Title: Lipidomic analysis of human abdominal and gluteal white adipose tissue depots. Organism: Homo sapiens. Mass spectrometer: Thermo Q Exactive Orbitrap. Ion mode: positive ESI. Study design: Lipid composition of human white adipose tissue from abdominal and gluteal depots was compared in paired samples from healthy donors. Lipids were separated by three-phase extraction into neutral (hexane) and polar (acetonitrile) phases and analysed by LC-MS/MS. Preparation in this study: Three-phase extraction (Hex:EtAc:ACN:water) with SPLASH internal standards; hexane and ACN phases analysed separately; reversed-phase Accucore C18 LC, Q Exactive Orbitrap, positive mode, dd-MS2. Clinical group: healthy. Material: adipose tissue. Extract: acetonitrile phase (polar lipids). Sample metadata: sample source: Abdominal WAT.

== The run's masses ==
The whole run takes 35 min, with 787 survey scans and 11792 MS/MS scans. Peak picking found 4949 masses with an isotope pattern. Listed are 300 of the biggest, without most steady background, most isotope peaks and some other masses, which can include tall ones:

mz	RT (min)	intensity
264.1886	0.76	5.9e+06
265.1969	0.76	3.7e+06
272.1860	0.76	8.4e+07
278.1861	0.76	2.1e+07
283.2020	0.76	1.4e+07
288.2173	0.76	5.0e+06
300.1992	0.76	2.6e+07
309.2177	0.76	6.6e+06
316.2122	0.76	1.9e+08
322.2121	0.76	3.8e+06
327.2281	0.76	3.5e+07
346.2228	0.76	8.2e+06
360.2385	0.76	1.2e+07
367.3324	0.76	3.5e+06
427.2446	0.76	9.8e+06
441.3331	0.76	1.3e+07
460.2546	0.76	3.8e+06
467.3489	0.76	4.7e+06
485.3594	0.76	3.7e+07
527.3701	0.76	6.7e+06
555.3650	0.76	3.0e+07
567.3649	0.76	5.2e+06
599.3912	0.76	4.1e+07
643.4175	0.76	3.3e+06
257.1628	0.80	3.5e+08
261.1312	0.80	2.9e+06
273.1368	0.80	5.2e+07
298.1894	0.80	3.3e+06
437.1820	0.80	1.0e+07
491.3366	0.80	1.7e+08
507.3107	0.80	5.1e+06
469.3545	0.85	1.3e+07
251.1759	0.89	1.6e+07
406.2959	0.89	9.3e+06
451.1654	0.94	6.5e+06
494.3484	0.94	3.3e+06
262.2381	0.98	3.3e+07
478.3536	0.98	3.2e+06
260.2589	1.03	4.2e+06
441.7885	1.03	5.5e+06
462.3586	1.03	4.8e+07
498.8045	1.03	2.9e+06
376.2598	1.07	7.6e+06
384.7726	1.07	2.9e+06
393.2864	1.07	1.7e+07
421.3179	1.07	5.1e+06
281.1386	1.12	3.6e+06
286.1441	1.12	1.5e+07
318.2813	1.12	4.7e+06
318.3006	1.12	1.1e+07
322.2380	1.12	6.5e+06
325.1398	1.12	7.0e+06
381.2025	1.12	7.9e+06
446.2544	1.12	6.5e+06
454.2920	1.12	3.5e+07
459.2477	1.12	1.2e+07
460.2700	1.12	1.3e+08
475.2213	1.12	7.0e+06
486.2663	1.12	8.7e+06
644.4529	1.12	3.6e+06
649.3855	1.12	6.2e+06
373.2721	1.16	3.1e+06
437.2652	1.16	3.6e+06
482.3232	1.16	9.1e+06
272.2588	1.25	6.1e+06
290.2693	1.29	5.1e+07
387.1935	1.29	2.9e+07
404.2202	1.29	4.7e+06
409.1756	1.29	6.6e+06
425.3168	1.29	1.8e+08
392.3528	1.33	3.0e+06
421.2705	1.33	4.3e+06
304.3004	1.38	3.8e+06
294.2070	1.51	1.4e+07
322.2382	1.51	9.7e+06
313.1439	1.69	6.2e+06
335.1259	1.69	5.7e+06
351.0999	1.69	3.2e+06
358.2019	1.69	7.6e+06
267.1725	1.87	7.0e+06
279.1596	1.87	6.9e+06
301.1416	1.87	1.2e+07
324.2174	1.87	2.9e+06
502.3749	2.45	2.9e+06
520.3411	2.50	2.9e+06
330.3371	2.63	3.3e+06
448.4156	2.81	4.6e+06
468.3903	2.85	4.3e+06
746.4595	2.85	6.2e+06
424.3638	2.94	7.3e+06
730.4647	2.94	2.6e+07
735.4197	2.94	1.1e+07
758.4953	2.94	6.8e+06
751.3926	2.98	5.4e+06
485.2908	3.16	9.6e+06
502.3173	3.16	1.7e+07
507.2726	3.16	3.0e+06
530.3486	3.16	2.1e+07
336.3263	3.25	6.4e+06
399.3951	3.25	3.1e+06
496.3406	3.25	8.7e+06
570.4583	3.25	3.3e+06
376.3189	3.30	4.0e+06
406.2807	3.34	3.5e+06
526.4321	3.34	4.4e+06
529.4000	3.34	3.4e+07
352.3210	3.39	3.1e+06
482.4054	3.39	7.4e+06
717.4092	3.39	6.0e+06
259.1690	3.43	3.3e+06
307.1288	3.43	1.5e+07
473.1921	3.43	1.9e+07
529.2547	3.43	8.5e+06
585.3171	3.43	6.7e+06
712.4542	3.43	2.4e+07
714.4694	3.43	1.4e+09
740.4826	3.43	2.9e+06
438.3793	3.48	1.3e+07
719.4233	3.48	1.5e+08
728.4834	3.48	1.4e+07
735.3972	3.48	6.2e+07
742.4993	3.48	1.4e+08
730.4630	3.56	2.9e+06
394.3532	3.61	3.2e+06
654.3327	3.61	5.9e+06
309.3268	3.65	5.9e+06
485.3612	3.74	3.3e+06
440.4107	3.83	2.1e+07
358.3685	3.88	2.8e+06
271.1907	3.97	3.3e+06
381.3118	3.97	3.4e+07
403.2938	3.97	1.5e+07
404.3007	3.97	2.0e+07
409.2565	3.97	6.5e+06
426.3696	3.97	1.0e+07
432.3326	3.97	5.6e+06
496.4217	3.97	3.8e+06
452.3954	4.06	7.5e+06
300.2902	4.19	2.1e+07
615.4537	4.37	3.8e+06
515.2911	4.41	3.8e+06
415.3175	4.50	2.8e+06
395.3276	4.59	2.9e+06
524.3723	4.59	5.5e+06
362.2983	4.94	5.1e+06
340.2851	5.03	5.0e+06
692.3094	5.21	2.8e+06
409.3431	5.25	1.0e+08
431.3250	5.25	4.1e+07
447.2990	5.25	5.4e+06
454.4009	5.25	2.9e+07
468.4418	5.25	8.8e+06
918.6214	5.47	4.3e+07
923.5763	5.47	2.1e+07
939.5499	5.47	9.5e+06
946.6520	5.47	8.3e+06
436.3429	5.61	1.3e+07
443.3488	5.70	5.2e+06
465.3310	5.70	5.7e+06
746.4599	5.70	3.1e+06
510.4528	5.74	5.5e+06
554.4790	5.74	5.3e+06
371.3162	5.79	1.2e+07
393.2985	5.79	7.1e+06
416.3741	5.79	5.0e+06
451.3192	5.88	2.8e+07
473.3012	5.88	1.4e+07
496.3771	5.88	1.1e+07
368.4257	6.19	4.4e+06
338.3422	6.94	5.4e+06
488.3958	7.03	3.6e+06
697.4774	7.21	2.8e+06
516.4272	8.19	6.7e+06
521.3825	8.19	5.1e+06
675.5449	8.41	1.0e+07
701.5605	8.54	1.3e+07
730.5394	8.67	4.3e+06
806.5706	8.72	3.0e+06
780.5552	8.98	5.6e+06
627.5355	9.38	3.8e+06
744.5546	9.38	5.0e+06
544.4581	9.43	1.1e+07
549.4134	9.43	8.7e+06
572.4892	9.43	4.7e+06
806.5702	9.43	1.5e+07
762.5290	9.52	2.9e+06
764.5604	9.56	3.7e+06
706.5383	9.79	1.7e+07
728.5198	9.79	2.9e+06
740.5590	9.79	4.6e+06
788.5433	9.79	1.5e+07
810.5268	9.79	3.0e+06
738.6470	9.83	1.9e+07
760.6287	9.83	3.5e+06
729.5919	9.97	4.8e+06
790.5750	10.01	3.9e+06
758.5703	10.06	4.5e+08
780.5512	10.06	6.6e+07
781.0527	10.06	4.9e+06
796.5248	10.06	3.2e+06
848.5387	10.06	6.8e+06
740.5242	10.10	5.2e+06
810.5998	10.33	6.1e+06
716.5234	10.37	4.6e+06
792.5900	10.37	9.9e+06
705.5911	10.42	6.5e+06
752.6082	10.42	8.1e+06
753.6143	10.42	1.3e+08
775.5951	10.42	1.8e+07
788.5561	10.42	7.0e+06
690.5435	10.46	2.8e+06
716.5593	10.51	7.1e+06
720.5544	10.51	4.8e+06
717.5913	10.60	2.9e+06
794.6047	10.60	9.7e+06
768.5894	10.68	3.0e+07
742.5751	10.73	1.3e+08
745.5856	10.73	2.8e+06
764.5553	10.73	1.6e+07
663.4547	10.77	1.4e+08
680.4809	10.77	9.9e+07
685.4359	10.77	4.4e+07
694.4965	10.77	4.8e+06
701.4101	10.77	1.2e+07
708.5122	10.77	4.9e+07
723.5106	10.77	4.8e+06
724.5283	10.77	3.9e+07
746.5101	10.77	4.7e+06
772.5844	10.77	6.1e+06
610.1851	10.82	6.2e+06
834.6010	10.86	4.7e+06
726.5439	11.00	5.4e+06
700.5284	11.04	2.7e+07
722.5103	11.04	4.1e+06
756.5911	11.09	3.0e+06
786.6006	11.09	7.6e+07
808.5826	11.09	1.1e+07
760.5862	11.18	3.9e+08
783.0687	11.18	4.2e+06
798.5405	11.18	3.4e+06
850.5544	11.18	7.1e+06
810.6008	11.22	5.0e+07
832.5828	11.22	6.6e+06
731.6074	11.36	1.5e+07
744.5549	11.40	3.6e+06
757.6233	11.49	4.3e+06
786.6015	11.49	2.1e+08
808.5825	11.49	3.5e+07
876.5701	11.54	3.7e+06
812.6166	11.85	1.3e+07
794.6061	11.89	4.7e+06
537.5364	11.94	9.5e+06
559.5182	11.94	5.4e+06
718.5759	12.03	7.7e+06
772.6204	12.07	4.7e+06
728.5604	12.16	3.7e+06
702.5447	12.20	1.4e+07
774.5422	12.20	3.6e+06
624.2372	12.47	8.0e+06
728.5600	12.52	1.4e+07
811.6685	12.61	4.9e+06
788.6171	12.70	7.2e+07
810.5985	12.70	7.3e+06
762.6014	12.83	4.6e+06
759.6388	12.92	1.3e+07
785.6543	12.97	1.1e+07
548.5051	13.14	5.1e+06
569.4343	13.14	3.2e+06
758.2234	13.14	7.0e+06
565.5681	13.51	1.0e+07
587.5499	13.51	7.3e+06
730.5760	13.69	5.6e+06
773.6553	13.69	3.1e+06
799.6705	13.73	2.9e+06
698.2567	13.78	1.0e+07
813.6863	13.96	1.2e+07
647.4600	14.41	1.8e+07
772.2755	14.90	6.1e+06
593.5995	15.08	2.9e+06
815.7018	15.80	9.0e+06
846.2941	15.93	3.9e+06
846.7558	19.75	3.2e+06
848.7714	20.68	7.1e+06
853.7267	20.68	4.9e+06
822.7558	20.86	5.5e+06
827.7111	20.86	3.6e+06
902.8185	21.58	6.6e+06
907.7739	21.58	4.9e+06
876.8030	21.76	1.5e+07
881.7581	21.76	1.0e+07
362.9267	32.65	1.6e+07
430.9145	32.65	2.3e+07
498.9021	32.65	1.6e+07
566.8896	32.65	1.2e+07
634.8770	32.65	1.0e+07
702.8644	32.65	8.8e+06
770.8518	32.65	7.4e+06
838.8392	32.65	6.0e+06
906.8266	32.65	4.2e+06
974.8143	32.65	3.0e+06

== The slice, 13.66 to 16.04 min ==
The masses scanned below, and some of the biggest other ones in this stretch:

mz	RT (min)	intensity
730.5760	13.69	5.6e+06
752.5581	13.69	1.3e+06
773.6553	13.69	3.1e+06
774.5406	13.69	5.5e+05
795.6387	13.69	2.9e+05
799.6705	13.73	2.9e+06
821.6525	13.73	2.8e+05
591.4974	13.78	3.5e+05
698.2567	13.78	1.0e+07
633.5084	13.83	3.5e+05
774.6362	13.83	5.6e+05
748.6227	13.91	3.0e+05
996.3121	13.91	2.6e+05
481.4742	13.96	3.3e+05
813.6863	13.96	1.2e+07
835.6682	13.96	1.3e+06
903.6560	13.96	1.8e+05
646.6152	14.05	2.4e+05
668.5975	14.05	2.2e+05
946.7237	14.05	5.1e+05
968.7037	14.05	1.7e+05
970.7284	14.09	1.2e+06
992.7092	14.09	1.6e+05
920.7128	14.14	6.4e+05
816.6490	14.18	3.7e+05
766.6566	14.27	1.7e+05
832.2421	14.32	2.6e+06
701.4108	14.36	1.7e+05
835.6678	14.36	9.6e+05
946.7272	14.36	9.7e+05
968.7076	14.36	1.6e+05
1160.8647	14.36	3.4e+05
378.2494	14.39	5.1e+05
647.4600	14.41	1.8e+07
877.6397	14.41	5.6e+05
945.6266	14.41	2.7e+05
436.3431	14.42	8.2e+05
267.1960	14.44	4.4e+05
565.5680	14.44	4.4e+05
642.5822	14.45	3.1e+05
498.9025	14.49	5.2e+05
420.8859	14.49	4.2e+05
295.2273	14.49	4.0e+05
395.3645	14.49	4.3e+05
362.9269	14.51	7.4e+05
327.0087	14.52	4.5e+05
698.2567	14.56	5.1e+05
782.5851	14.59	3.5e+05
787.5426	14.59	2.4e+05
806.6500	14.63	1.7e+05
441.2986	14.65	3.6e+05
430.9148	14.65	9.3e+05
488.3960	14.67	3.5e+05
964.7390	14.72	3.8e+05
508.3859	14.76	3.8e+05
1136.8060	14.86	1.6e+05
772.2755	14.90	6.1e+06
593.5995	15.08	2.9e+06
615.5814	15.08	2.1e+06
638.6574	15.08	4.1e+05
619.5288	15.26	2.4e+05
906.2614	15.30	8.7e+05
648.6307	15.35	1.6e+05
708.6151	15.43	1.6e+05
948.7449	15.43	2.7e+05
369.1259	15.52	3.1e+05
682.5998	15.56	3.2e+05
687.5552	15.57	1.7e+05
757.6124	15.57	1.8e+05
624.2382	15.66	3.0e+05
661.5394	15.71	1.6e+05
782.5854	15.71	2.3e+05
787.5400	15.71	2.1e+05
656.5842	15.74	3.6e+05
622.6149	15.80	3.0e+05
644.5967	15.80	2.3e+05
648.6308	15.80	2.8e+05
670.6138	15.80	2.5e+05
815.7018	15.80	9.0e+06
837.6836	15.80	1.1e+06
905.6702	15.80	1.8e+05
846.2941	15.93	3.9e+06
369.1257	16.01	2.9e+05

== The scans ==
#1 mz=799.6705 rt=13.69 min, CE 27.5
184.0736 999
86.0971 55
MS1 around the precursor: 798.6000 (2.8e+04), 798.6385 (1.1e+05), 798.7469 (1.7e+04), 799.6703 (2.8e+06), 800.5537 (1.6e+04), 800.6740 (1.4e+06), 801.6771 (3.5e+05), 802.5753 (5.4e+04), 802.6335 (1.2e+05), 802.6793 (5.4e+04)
Fragment formulas: 184.0736 C5H15NO4P+, 86.0971 C5H12N+. Lipid: SM 41:2;O2 (C46H91N2O6P, [M+H]+).

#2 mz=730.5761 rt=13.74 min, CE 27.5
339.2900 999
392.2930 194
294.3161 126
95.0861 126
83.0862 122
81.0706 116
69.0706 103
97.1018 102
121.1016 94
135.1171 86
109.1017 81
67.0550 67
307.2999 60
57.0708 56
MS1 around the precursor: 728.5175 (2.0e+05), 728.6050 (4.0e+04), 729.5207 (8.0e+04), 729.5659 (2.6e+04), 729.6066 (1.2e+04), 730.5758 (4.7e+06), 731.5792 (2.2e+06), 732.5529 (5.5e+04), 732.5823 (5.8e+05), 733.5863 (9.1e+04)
Ion formula C41H81NO7P+; adduct and structure open.

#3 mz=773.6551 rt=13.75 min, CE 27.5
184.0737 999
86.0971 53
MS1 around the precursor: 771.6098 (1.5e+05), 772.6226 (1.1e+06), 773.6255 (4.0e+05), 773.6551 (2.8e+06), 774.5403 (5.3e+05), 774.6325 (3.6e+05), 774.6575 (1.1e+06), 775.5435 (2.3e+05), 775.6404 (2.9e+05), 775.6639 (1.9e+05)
Fragment formulas: 184.0737 C5H15NO4P+, 86.0971 C5H12N+. SM 39:1;O2, C44H89N2O6P, [M+H]+; sphingomyelin by its class-specific fragments.

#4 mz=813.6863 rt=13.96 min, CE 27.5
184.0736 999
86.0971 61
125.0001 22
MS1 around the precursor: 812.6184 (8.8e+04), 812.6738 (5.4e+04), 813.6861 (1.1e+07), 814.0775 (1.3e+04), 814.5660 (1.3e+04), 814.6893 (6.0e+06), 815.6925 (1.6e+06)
Assigned ions: 184.0736 C5H15NO4P+, 86.0971 C5H12N+. SM 42:2;O2, C47H93N2O6P, [M+H]+; sphingomyelin by its class-specific fragments.

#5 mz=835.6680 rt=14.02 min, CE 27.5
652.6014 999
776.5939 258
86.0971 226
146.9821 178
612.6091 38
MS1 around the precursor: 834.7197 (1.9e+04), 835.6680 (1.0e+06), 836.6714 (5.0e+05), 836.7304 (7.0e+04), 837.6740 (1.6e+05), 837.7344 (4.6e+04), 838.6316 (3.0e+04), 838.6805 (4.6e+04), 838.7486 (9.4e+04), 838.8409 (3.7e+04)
Appears at about the same time as scan 4, and the two masses fit one molecule, C47H93N2O6P, as [M+H]+ there and [M+Na]+ here. Peaks explained: 776.5939 C44H84NNaO6P+, 652.6014 C42H79NNaO2+, 86.0971 C5H12N+. Lipid SM 42:2;O2 (C47H93N2O6P, [M+Na]+); chains and positions are not fixed.

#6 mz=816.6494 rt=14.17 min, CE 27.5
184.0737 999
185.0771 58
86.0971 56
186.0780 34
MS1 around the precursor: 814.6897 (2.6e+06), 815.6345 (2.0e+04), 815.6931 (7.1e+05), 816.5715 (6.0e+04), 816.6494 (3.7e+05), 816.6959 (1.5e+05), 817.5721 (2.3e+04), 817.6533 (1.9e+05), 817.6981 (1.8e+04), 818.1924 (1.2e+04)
[M+H]+ of PC 38:1, C46H90NO8P (rule-based lipid annotation). Only the total of carbons and double bonds is known.

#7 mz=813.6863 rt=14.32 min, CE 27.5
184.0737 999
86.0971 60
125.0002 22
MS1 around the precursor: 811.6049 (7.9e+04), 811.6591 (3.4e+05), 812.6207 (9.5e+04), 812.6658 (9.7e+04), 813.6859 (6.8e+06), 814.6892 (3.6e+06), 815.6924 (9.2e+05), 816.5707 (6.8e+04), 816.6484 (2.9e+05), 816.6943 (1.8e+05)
Fragments: 184.0737 C5H15NO4P+, 86.0971 C5H12N+. Lipid: SM 42:2;O2 (C47H93N2O6P, [M+H]+).

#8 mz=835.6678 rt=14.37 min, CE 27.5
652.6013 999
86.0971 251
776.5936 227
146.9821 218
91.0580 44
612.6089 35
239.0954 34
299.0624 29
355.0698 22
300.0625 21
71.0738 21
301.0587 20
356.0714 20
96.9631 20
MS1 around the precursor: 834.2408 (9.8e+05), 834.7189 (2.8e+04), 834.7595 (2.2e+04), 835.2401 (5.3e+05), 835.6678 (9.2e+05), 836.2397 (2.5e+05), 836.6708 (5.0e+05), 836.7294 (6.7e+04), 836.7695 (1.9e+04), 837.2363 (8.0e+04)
Lipid SM 42:2;O2 (C47H93N2O6P, [M+Na]+); chains and positions are not fixed.

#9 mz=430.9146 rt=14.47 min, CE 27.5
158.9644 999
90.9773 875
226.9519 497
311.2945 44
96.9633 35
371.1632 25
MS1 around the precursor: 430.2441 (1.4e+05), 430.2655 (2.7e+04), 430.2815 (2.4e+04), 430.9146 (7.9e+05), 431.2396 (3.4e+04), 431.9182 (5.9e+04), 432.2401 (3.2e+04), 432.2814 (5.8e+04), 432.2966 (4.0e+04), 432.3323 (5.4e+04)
Reads as salt cluster ion.

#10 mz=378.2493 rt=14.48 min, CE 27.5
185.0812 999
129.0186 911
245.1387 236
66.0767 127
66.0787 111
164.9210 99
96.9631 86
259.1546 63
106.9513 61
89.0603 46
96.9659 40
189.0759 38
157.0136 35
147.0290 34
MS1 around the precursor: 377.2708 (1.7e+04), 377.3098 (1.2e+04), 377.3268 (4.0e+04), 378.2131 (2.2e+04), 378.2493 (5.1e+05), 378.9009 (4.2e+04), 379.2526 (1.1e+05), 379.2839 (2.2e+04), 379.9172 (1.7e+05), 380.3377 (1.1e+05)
[M+NH4]+ of C18H32O7, probably Tributyl citrate, CCCCOC(=O)CC(O)(CC(=O)OCCCC)C(=O)OCCCC.
Possible structures for C18H32O7 [M+NH4]+ (probability): Tributyl citrate, CCCCOC(=O)CC(O)(CC(=O)OCCCC)C(=O)OCCCC, p=71%; tris(2-methylpropyl) 2-hydroxypropane-1,2,3-tricarboxylate, CC(C)COC(=O)CC(O)(CC(=O)OCC(C)C)C(=O)OCC(C)C, p=5%; dibutyl 2-(1-butylperoxyethenyl)-2-hydroxybutanedioate, C=C(OOCCCC)C(O)(CC(=O)OCCCC)C(=O)OCCCC, p=3%; none of these, p=21%

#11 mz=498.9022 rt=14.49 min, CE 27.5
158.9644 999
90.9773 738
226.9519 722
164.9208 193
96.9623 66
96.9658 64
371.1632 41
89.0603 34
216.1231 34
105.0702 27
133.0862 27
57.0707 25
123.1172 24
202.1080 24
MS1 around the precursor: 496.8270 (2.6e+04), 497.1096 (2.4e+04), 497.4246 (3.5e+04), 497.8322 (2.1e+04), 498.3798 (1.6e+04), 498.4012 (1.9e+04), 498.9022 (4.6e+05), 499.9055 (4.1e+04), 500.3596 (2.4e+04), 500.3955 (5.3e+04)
Reads as salt cluster ion.

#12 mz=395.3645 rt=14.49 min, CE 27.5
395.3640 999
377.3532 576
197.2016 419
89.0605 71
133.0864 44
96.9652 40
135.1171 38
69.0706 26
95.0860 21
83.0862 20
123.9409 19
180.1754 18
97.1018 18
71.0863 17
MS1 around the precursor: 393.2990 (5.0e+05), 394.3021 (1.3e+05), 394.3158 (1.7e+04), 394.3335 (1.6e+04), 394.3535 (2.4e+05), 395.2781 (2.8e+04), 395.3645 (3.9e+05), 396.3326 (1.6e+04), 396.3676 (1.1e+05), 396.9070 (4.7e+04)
Best ion formula, uncertain: C24H47N2O2+.

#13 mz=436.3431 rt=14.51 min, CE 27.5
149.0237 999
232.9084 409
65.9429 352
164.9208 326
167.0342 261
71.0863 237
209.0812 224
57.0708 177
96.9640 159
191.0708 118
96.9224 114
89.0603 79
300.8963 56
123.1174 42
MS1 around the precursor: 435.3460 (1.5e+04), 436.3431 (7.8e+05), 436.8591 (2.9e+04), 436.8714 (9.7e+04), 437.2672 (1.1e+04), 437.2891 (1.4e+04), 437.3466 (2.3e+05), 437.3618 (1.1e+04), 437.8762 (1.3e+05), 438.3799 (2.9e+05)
Peaks explained: 167.0342 C8H7O4+, 149.0237 C8H5O3+. Tentatively Diisononyl phthalate, CC(C)CCCCCCOC(=O)c1ccccc1C(=O)OCCCCCCC(C)C or a related isomer (C26H42O4, [M+NH4]+). Likely class: Benzene and substituted derivatives.
Possible structures for C26H42O4 [M+NH4]+ (probability): Diisononyl phthalate, CC(C)CCCCCCOC(=O)c1ccccc1C(=O)OCCCCCCC(C)C, p=26%; 3-O-pentadecyl 1-O-propyl benzene-1,3-dicarboxylate, CCCCCCCCCCCCCCCOC(=O)c1cccc(C(=O)OCCC)c1, p=3%; Dinonyl phthalate, CCCCCCCCCOC(=O)c1ccccc1C(=O)OCCCCCCCCC, p=3%; Octyl decyl phthalate, CCCCCCCCCCOC(=O)c1ccccc1C(=O)OCCCCCCCC, p=3%; none of these, p=65%

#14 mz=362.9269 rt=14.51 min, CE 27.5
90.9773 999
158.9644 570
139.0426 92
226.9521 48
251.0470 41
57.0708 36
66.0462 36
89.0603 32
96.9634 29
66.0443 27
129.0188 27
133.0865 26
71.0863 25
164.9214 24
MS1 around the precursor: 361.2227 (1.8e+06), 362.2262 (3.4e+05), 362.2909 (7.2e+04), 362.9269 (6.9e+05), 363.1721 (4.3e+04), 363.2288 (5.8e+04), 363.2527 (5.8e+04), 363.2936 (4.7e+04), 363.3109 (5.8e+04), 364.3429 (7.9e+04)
Reads as salt cluster ion.

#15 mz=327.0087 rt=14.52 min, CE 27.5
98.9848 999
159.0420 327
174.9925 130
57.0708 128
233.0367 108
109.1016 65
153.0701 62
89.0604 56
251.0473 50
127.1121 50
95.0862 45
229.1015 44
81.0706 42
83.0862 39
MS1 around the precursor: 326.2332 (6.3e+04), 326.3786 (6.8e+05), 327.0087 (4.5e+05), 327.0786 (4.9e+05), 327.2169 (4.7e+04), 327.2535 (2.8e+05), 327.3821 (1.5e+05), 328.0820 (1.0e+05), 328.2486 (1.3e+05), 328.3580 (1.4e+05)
Best ion formula, uncertain: C9H19Cl3O4P+. The spectrum may be mixed.

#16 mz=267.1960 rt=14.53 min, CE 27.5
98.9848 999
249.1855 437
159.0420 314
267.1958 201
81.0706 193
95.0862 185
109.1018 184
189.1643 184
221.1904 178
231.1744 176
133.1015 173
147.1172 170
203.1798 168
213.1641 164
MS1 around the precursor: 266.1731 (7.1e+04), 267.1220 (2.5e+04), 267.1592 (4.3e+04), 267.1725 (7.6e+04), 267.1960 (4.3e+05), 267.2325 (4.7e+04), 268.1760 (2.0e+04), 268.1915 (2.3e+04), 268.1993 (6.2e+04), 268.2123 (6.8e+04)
Mass differences fit H2O to 249.1855, 2 H2O to 231.1744, CH2O2 to 221.1904, CH2O2 + H2O to 203.1798. Fragment formulas: 249.1855 C16H25O2+, 109.1018 C8H13+, 95.0862 C7H11+, 81.0706 C6H9+. Ion formula C16H27O3+; adduct and structure open.

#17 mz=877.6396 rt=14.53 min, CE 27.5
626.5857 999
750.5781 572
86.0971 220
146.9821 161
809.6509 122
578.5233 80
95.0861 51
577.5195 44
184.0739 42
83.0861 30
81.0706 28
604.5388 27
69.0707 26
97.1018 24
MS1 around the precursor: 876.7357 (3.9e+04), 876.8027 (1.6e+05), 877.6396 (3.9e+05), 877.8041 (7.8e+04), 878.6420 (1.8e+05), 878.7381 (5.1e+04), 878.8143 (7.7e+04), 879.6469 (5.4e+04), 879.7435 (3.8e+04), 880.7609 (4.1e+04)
Fragments with one fitting formula: 95.0861 C7H11+, 86.0971 C5H12N+. No formula scored well. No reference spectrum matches.

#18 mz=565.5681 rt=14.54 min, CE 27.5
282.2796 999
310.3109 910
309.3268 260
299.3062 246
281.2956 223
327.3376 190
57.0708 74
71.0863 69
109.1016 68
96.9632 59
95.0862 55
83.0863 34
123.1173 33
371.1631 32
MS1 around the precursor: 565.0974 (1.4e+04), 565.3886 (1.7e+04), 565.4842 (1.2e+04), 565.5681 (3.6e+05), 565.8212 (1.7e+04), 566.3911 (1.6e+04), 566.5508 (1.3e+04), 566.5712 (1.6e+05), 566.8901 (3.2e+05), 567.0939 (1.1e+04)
Likely N-[2-(hexadecanoylamino)ethyl]octadecanamide, CCCCCCCCCCCCCCCCCC(=O)NCCNC(=O)CCCCCCCCCCCCCCC or a close isomer (C36H72N2O2, [M+H]+).

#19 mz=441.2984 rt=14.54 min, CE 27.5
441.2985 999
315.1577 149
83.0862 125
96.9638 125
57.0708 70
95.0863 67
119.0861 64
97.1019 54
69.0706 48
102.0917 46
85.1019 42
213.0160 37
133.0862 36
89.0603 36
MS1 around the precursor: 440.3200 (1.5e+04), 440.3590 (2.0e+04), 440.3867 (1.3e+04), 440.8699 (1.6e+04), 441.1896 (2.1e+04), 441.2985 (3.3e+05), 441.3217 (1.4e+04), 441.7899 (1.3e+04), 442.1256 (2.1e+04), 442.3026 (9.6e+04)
Tentatively Diisononyl phthalate, CC(C)CCCCCCOC(=O)c1ccccc1C(=O)OCCCCCCC(C)C or a related isomer (C26H42O4, [M+Na]+).

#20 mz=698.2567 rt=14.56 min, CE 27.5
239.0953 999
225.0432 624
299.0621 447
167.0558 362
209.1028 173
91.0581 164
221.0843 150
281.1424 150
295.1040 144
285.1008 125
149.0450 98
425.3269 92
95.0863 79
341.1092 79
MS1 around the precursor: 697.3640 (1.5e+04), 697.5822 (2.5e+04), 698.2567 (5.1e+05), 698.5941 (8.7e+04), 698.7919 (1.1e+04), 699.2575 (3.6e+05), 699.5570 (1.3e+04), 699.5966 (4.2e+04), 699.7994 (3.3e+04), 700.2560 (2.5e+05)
Reads as siloxane background ion.

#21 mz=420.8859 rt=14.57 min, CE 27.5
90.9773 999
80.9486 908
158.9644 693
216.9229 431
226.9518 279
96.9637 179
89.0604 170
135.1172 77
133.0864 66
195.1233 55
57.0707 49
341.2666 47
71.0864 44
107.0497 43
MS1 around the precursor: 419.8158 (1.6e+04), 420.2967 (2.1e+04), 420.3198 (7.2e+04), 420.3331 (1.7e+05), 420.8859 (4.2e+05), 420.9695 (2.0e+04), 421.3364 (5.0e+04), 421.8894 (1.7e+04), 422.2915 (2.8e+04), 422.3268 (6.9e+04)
Reads as inorganic or metal-containing ion.

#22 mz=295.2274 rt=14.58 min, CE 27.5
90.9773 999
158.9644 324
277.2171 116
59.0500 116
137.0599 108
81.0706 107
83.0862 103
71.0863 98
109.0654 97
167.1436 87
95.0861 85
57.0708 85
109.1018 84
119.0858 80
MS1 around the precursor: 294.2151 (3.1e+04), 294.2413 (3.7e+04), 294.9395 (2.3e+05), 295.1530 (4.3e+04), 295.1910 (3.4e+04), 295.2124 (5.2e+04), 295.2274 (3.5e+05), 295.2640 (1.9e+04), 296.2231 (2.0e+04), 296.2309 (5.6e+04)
Likely formula C18H30O3 ([M+H]+, ion C18H31O3+). Some main peaks are unassigned, so the spectrum may be mixed. The spectrum may be mixed.

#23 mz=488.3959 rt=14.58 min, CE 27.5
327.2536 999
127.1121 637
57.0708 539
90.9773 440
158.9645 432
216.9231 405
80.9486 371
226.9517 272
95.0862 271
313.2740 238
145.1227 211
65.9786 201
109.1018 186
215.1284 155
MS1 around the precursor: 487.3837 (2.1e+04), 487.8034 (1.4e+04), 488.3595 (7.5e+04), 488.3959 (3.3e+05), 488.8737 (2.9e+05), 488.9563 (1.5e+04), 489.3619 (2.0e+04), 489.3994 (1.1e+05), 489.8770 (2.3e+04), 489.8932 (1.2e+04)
Likely formula C27H50O6 ([M+NH4]+, ion C27H54NO6+). The spectrum may be mixed.

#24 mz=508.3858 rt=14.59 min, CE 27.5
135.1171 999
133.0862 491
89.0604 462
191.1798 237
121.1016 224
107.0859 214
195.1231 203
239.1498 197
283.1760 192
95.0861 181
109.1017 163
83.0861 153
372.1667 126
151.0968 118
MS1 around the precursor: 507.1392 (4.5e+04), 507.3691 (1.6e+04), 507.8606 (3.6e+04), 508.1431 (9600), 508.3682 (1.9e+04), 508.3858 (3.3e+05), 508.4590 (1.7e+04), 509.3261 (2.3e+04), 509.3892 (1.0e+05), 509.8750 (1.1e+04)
Likely formula C26H50O8 ([M+NH4]+, ion C26H54NO8+).

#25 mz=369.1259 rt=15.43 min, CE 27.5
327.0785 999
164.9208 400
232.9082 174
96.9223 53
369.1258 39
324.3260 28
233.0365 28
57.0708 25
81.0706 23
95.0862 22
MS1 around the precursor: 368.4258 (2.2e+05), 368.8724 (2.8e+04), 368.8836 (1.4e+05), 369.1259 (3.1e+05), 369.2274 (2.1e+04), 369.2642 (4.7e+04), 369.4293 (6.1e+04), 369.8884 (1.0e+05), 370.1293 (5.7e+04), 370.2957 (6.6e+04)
Likely formula C21H21O4P ([M+H]+, ion C21H22O4P+).
Possible structures for C21H21O4P [M+H]+ (probability): 2-Isopropylphenyl diphenyl phosphate, CC(C)c1ccccc1OP(=O)(Oc1ccccc1)Oc1ccccc1, p=24%; diphenyl (4-propan-2-ylphenyl) phosphate, CC(C)c1ccc(OP(=O)(Oc2ccccc2)Oc2ccccc2)cc1, p=7%; none of these, p=69%

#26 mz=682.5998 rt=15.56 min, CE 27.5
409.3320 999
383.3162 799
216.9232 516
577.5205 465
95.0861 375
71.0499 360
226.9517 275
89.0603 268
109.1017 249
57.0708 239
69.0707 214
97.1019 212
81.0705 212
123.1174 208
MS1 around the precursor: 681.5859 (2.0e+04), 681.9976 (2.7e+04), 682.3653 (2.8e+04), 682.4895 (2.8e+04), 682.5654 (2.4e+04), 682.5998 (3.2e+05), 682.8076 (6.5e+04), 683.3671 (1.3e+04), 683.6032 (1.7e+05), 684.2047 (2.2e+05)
Assigned ions: 577.5205 C37H69O4+, 409.3320 C25H45O4+, 383.3162 C23H43O4+. Likely formula C41H76O6 ([M+NH4]+, ion C41H80NO6+).

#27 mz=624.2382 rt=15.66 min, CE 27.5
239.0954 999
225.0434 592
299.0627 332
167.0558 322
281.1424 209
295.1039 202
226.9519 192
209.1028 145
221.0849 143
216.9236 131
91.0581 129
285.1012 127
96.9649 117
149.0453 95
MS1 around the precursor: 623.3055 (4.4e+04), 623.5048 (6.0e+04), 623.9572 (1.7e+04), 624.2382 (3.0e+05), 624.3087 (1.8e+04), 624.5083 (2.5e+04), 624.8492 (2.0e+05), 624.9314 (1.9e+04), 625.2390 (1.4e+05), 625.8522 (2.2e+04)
Reads as siloxane background ion.

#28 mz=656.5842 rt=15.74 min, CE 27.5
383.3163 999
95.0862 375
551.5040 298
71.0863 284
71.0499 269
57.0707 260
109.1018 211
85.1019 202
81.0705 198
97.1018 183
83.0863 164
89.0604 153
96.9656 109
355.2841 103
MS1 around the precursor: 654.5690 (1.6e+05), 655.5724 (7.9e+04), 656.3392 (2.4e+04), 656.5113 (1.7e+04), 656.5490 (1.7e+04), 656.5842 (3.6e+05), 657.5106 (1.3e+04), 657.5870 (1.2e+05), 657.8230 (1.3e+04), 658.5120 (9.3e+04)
Fragment formulas: 383.3163 C23H43O4+, 109.1018 C8H13+, 95.0862 C7H11+, 71.0863 C5H11+, 71.0499 C4H7O+, 57.0707 C4H9+. Likely formula C39H74O6 ([M+NH4]+, ion C39H78NO6+).

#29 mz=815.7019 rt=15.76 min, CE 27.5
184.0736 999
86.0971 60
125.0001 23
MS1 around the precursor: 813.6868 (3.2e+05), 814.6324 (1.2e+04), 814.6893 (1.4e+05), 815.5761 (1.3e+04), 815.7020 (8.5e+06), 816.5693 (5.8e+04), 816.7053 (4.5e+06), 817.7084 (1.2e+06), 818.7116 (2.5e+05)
Assigned product ions: 184.0736 C5H15NO4P+, 86.0971 C5H12N+. [M+H]+ of SM 42:1;O2, C47H95N2O6P (rule-based lipid annotation).

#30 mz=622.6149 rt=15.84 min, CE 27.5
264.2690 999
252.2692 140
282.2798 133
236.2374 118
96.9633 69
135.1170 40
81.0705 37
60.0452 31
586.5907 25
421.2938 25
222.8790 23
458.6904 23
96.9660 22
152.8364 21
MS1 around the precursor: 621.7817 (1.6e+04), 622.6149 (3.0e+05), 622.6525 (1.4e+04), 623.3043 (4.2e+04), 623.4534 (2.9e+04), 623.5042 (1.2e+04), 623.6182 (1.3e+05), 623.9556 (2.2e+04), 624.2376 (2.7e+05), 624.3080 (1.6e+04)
The fragments point to ceramide: Cer 18:1;O2/22:0, C40H79NO3, [M+H]+.

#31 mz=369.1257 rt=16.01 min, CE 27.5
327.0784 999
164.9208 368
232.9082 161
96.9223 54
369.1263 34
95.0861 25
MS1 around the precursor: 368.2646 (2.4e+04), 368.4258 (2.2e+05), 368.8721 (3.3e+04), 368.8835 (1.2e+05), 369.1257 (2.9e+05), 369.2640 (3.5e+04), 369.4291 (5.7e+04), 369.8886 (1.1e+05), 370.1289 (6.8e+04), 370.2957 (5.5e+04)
Mass differences fit C3H6 to 327.0784. Likely formula C21H21O4P ([M+H]+, ion C21H22O4P+). The spectrum may be mixed.

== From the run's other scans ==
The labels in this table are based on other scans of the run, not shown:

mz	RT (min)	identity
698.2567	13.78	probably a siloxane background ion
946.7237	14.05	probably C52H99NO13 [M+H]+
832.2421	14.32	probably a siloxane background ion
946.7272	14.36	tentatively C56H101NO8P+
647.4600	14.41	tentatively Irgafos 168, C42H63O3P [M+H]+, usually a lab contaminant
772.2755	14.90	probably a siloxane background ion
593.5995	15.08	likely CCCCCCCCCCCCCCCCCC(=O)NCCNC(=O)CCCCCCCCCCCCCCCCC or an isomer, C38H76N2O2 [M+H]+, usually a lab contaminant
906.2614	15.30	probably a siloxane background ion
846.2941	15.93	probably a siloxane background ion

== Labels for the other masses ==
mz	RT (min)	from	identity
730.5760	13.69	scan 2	C41H81NO7P+, which with 752.5581 and 774.5406 fits [M+H]+ of C41H80NO7P
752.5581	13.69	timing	probably [M+Na]+ of the molecule that gives 730.5760 (C41H80NO7P)
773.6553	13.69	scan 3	SM 39:1;O2, C44H89N2O6P [M+H]+
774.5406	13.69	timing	probably [M+2Na-H]+ of the molecule that gives 730.5760 (C41H80NO7P)
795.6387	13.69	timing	probably [M+Na]+ of the molecule that gives 773.6553 (SM 39:1;O2)
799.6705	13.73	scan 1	SM 41:2;O2, C46H91N2O6P [M+H]+
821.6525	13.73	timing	probably [M+Na]+ of the molecule that gives 799.6705 (SM 41:2;O2)
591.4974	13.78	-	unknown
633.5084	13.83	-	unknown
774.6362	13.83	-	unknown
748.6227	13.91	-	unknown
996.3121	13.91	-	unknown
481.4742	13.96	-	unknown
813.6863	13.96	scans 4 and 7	SM 42:2;O2, C47H93N2O6P [M+H]+
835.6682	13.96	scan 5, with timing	probably [M+Na]+ of the molecule that gives 813.6863 (SM 42:2;O2)
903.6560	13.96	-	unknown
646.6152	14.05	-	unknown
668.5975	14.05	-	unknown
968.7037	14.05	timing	probably [M+Na]+ of the molecule that gives 946.7237 (C52H99NO13)
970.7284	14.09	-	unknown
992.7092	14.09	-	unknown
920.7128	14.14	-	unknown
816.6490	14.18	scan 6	PC 38:1, C46H90NO8P [M+H]+
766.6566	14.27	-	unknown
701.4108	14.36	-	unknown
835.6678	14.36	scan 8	SM 42:2;O2, C47H93N2O6P [M+Na]+
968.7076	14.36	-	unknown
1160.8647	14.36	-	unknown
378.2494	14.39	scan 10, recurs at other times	likely Tributyl citrate, C18H32O7 [M+NH4]+, usually a lab contaminant (perhaps background, or a peak's tail)
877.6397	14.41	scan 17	unknown
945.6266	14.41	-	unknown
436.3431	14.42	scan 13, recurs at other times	tentatively Diisononyl phthalate or an isomer, C26H42O4 [M+NH4]+, usually a lab contaminant (perhaps background, or a peak's tail)
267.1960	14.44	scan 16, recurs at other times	C16H27O3+ (perhaps background, or a peak's tail)
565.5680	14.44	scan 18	likely N-[2-(hexadecanoylamino)ethyl]octadecanamide or an isomer, C36H72N2O2 [M+H]+, usually a lab contaminant
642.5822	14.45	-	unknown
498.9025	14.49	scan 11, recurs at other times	probably a salt cluster ion (perhaps background, or a peak's tail)
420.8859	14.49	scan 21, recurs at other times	probably an inorganic or metal-containing ion (perhaps background, or a peak's tail)
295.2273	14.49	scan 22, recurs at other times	probably C18H30O3 [M+H]+ (the spectrum may be mixed) (perhaps background, or a peak's tail)
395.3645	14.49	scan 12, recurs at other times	tentatively C24H47N2O2+ (perhaps background, or a peak's tail)
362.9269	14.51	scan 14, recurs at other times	probably a salt cluster ion (perhaps background, or a peak's tail)
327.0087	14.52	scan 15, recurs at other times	tentatively C9H19Cl3O4P+ (the spectrum may be mixed) (perhaps background, or a peak's tail)
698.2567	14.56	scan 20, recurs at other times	probably a siloxane background ion (perhaps background, or a peak's tail)
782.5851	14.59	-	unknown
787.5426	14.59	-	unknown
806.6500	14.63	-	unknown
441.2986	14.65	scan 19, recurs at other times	tentatively Diisononyl phthalate or an isomer, C26H42O4 [M+Na]+, usually a lab contaminant (perhaps background, or a peak's tail)
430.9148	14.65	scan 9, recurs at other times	probably a salt cluster ion (perhaps background, or a peak's tail)
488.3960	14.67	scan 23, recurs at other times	probably C27H50O6 [M+NH4]+ (the spectrum may be mixed) (perhaps background, or a peak's tail)
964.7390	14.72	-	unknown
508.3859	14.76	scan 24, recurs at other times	probably C26H50O8 [M+NH4]+ (perhaps background, or a peak's tail)
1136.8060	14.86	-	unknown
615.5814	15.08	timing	probably [M+Na]+ of the molecule that gives 593.5995 (C38H76N2O2), usually a lab contaminant
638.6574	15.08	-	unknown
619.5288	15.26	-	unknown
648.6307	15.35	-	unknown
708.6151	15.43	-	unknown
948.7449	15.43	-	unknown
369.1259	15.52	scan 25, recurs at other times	probably C21H21O4P [M+H]+ (perhaps background, or a peak's tail)
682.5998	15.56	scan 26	probably C41H76O6 [M+NH4]+
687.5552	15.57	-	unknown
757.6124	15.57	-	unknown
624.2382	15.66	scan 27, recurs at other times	probably a siloxane background ion (perhaps background, or a peak's tail)
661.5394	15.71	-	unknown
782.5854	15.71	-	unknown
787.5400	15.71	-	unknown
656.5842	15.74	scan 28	probably C39H74O6 [M+NH4]+
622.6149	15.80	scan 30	Cer 18:1;O2/22:0, C40H79NO3 [M+H]+
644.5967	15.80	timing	probably [M+Na]+ of the molecule that gives 622.6149 (Cer 18:1;O2/22:0)
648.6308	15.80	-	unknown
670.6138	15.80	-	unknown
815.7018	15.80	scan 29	SM 42:1;O2, C47H95N2O6P [M+H]+
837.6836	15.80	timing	probably [M+Na]+ of the molecule that gives 815.7018 (SM 42:1;O2)
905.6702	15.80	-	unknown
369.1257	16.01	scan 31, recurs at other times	probably C21H21O4P [M+H]+ (the spectrum may be mixed) (perhaps background, or a peak's tail)

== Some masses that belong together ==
- At 13.69 min, 2 masses probably come from one molecule, SM 39:1;O2 (C44H89N2O6P): 773.6553 [M+H]+ and 795.6387 [M+Na]+.
- At 13.69 min, 3 masses probably come from one molecule, C41H80NO7P: 730.5760 [M+H]+, 752.5581 [M+Na]+ and 774.5406 [M+2Na-H]+.
- At 13.73 min, 2 masses probably come from one molecule, SM 41:2;O2 (C46H91N2O6P): 799.6705 [M+H]+ and 821.6525 [M+Na]+.
- At 13.96 min, 2 masses probably come from one molecule, SM 42:2;O2 (C47H93N2O6P): 813.6863 [M+H]+ and 835.6682 [M+Na]+.
- At 14.05 min, 2 masses probably come from one molecule, C52H99NO13: 946.7237 [M+H]+ and 968.7037 [M+Na]+.
- At 15.08 min, 2 masses probably come from one molecule, likely CCCCCCCCCCCCCCCCCC(=O)NCCNC(=O)CCCCCCCCCCCCCCCCC or an isomer (C38H76N2O2), usually a lab contaminant: 593.5995 [M+H]+ and 615.5814 [M+Na]+.
- At 15.80 min, 2 masses probably come from one molecule, SM 42:1;O2 (C47H95N2O6P): 815.7018 [M+H]+ and 837.6836 [M+Na]+.
- At 15.80 min, 2 masses probably come from one molecule, Cer 18:1;O2/22:0 (C40H79NO3): 622.6149 [M+H]+ and 644.5967 [M+Na]+.